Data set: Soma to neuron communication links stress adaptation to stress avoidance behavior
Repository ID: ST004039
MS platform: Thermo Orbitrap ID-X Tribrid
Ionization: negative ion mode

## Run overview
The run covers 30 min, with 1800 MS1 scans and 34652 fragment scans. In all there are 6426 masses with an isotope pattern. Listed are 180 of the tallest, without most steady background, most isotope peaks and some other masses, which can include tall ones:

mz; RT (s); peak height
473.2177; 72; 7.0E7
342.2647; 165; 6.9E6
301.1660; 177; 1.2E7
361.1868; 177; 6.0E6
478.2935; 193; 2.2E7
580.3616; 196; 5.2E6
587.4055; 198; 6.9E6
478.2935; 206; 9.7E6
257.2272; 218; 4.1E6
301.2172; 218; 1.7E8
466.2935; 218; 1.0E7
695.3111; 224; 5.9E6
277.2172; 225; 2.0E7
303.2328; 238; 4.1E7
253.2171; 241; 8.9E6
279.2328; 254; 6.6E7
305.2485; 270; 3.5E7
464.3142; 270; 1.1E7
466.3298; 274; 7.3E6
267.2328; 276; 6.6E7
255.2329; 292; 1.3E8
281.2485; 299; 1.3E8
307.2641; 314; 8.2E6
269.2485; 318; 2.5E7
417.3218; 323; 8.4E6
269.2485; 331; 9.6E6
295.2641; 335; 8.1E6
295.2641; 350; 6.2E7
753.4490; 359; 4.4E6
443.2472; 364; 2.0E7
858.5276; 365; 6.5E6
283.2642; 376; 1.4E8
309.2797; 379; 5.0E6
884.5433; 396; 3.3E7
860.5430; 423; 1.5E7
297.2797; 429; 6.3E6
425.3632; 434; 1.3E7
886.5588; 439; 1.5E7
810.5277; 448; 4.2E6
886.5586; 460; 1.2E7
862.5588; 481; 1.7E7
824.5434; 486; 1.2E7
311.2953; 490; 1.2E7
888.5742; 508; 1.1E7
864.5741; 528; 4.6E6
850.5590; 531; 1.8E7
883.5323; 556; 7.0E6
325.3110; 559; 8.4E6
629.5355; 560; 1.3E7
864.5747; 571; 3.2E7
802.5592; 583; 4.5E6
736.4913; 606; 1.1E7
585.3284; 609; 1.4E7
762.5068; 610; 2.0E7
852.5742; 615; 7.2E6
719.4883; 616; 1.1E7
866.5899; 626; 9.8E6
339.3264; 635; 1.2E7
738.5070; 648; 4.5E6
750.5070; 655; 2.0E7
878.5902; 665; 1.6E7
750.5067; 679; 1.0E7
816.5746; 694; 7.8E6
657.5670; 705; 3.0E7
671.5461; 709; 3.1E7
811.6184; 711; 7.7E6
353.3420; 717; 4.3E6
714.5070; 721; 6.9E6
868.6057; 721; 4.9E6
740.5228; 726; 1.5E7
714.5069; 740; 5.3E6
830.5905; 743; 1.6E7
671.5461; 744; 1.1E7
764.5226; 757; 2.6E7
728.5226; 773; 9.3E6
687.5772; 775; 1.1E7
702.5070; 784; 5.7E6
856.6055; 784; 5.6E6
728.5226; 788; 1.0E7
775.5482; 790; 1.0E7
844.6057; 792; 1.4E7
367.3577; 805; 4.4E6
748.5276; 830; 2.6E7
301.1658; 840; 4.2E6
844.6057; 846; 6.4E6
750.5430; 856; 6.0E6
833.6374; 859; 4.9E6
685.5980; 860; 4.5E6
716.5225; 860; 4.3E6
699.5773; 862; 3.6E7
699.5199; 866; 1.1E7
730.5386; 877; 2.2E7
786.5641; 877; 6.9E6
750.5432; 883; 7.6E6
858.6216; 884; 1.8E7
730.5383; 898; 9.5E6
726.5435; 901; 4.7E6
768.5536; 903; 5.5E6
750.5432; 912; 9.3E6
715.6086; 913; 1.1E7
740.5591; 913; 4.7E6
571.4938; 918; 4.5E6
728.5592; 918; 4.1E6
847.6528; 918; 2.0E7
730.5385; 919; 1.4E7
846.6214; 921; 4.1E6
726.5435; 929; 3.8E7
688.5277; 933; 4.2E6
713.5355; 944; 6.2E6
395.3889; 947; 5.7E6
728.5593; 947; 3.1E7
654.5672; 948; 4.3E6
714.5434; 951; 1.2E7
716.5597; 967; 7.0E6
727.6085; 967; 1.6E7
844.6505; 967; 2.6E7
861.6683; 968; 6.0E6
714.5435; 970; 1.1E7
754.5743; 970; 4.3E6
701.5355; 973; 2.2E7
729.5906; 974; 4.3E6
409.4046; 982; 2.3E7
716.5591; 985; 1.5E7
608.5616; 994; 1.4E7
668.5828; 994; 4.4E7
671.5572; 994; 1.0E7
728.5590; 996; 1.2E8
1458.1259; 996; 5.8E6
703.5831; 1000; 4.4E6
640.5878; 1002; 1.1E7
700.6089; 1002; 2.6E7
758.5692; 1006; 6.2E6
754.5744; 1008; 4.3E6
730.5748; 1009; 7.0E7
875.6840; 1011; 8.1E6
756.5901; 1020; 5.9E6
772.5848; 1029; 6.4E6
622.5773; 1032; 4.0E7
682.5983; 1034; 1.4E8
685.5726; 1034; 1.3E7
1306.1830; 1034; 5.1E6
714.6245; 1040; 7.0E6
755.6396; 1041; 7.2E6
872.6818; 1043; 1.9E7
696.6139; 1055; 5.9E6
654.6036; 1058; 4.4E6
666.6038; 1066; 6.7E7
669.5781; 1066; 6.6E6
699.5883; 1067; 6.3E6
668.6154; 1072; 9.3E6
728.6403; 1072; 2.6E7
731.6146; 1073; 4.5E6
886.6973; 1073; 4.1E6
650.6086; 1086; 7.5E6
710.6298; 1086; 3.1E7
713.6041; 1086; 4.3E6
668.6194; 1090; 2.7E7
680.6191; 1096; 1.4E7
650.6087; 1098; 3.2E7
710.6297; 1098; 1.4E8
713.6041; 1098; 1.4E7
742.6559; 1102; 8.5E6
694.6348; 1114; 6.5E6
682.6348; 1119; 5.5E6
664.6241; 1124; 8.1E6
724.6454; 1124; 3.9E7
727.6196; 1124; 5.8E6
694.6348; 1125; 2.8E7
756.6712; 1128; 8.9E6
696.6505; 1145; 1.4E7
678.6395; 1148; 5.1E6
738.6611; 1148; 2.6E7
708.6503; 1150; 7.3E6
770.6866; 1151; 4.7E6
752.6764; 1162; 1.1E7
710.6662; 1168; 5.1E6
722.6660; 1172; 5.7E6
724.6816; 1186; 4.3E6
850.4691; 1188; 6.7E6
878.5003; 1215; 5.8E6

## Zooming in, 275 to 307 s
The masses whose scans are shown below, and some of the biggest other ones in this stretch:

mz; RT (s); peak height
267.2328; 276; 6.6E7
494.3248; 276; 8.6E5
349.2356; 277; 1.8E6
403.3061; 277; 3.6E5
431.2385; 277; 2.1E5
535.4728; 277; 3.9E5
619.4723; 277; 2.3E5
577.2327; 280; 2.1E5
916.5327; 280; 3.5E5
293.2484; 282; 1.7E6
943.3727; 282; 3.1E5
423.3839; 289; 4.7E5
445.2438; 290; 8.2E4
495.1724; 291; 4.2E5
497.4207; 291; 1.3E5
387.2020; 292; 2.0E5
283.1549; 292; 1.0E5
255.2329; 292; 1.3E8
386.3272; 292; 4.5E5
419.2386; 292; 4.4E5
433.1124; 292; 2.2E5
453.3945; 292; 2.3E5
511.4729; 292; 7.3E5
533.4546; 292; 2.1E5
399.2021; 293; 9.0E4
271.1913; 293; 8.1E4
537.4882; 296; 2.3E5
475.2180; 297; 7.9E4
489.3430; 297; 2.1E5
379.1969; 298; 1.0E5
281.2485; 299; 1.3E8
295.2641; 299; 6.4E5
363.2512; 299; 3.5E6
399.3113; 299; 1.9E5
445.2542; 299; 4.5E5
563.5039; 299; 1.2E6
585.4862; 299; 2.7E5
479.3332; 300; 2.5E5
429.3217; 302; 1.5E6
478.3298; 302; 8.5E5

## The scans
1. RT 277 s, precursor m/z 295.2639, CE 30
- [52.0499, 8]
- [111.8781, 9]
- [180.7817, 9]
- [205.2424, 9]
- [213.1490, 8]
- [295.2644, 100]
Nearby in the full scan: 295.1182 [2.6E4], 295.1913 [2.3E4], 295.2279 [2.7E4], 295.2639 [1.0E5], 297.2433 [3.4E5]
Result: Tentative composition C19H35O2-. Another ion of the same compound would help confirm this.

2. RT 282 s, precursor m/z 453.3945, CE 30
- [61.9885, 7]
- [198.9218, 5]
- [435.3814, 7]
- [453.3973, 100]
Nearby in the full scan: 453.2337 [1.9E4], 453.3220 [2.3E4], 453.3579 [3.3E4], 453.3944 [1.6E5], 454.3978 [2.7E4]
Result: Composition C28H53O4-; not identified further. A better scan would help confirm this.

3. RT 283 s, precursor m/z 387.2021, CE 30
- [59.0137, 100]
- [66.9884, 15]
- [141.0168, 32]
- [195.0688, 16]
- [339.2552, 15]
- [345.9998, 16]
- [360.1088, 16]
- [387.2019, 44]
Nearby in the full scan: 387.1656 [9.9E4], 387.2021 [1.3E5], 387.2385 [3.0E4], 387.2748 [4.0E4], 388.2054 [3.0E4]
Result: Composition C19H31O8-; not identified further. A better scan would help confirm this. The spectrum may be mixed.

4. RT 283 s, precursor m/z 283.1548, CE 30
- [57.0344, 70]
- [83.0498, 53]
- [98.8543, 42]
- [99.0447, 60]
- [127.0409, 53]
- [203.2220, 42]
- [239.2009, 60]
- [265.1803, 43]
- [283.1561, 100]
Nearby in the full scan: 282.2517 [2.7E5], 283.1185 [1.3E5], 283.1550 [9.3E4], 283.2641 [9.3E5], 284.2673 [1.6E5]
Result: Composition C15H23O5-; not identified further. A better scan would help confirm this. The spectrum may be mixed.
Annotated peaks: m/z 283.1561 precursor; m/z 127.0409 C6H7O3-; m/z 99.0447 C5H7O2-; m/z 83.0498 C5H7O-; m/z 57.0344 C3H5O-

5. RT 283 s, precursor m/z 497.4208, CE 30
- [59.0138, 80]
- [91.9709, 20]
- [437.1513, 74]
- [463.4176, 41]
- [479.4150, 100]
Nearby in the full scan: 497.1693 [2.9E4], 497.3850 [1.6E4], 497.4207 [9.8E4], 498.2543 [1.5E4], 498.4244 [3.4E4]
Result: Tentative composition C30H57O5-. The spectrum may be mixed.

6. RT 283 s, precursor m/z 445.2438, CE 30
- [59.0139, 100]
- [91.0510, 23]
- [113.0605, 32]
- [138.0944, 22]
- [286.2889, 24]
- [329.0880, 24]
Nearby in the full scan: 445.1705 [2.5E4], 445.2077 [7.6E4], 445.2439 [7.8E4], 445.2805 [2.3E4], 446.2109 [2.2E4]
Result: Tentative composition C22H37O9-. A better scan would help confirm this. The spectrum may be mixed.
Annotated peaks: m/z 113.0605 C6H9O2-; m/z 59.0139 C2H3O2-

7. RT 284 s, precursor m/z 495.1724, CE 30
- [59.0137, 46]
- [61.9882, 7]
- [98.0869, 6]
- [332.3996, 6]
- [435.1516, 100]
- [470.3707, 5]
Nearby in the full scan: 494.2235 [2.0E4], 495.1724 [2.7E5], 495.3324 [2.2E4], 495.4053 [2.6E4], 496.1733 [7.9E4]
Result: Neutral losses: C2H4O2 to 435.1516. Formula candidates: C21H27N4O10-, score 0.40.

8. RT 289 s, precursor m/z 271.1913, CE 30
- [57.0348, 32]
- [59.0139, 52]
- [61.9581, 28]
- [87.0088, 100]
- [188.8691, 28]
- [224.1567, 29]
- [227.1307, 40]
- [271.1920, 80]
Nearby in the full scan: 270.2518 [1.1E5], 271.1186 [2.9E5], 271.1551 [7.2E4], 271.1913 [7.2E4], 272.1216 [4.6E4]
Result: Composition C15H27O4-; not identified further.
Annotated peaks: m/z 271.1920 precursor; m/z 87.0088 C3H3O3-; m/z 59.0139 C2H3O2-; m/z 57.0348 C3H5O-

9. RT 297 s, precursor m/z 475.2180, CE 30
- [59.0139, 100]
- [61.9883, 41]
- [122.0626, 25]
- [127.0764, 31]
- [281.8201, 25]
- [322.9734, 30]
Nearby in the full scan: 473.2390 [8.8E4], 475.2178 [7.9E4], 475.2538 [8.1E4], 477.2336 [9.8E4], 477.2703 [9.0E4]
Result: Composition C22H35O11-; not identified further. Another ion of the same compound would help confirm this.
Annotated peaks: m/z 127.0764 C7H11O2-; m/z 59.0139 C2H3O2-

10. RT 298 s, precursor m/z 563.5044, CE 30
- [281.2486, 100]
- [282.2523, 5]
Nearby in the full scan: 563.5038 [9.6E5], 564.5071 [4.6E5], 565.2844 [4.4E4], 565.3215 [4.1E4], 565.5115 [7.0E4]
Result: Composition C36H67O4-; not identified further. Class: Fatty Acyls.
Annotated peaks: m/z 281.2486 C18H33O2-

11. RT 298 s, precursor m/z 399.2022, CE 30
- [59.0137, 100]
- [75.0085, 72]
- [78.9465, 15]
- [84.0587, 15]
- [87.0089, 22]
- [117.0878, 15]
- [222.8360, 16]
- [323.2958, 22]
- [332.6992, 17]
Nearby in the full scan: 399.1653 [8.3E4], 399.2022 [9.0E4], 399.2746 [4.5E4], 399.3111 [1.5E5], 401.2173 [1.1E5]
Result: Composition C20H31O8-; not identified further.
Annotated peaks: m/z 87.0089 C3H3O3-; m/z 75.0085 C2H3O3-; m/z 59.0137 C2H3O2-

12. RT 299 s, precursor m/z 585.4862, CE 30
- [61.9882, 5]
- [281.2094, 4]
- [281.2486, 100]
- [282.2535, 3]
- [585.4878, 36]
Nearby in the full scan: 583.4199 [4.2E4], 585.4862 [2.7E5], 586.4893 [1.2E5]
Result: Composition C36H66NaO4-; not identified further. Another ion of the same compound would help confirm this.
Annotated peaks: m/z 585.4878 precursor; m/z 281.2486 C18H33O2-

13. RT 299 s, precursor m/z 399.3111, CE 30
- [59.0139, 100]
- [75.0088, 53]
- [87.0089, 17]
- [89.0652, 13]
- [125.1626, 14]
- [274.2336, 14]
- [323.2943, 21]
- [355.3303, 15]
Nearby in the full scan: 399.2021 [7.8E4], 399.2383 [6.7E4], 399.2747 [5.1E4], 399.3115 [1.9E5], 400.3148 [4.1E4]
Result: Composition C23H43O5-; not identified further.
Annotated peaks: m/z 87.0089 C3H3O3-; m/z 75.0088 C2H3O3-; m/z 59.0139 C2H3O2-

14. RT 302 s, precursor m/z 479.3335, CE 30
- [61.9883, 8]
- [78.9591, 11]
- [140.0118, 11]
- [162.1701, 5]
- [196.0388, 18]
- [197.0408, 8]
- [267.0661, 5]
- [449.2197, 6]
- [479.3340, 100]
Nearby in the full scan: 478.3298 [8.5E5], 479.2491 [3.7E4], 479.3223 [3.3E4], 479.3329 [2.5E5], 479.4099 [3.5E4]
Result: Composition C24H49NO6P-; not identified further. Class: Glycerophospholipids. What was isolated is the M+1 isotope of that ion.

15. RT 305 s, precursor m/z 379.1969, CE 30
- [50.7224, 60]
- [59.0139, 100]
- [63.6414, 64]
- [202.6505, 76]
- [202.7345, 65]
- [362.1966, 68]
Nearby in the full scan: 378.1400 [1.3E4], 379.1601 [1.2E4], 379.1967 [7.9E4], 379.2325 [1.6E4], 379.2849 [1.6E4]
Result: Tentative composition C17H31O9-. A better scan would help confirm this. Some main peaks are unassigned, so the spectrum may be mixed.

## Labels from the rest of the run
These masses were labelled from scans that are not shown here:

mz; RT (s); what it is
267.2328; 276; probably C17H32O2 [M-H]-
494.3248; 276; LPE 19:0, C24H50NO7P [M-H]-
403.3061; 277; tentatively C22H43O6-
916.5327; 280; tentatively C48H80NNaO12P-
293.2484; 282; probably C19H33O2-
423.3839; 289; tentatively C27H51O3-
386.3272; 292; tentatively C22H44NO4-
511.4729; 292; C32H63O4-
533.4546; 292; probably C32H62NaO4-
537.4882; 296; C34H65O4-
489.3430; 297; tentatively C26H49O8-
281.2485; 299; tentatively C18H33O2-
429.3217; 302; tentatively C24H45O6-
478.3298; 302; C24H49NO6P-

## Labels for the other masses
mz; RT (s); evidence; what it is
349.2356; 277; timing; probably [M-H+CH3COONa]- of the molecule that gives 267.2328 (C17H32O2)
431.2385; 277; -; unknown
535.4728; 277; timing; probably [2M-H]- of the molecule that gives 267.2328 (C17H32O2)
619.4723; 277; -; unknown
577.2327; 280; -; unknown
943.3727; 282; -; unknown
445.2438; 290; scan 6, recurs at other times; tentatively C22H37O9- (the spectrum may be mixed) (perhaps background, or a peak's tail)
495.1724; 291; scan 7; unknown
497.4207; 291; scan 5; tentatively C30H57O5- (the spectrum may be mixed)
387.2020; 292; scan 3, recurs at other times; probably C19H31O8- (the spectrum may be mixed) (perhaps background, or a peak's tail)
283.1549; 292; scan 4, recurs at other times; probably C15H23O5- (the spectrum may be mixed) (perhaps background, or a peak's tail)
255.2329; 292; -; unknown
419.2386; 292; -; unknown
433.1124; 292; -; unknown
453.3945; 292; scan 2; probably C28H53O4-
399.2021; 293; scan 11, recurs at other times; C20H31O8- (perhaps background, or a peak's tail)
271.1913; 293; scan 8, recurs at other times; C15H27O4- (perhaps background, or a peak's tail)
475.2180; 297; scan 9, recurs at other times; probably C22H35O11- (perhaps background, or a peak's tail)
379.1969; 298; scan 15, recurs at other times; tentatively C17H31O9- (the spectrum may be mixed) (perhaps background, or a peak's tail)
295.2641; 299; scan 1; tentatively C19H35O2-
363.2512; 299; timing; probably [M-H+CH3COONa]- of the molecule that gives 281.2485 (tentatively C18H34O2)
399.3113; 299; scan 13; C23H43O5-
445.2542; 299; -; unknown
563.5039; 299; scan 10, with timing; probably [2M-H]- of the molecule that gives 281.2485 (tentatively C18H34O2)
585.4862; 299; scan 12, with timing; probably [2M+Na-2H]- of the molecule that gives 281.2485 (tentatively C18H34O2)
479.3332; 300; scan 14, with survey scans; probably an isotope peak of 478.3298

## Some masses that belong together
- At 276 s, 3 masses probably come from one molecule, C17H32O2: 267.2328 [M-H]-, 349.2356 [M-H+CH3COONa]- and 535.4728 [2M-H]-.
- At 299 s, 4 masses probably come from one molecule, C18H34O2: 281.2485 [M-H]-, 363.2512 [M-H+CH3COONa]-, 563.5039 [2M-H]- and 585.4862 [2M+Na-2H]-.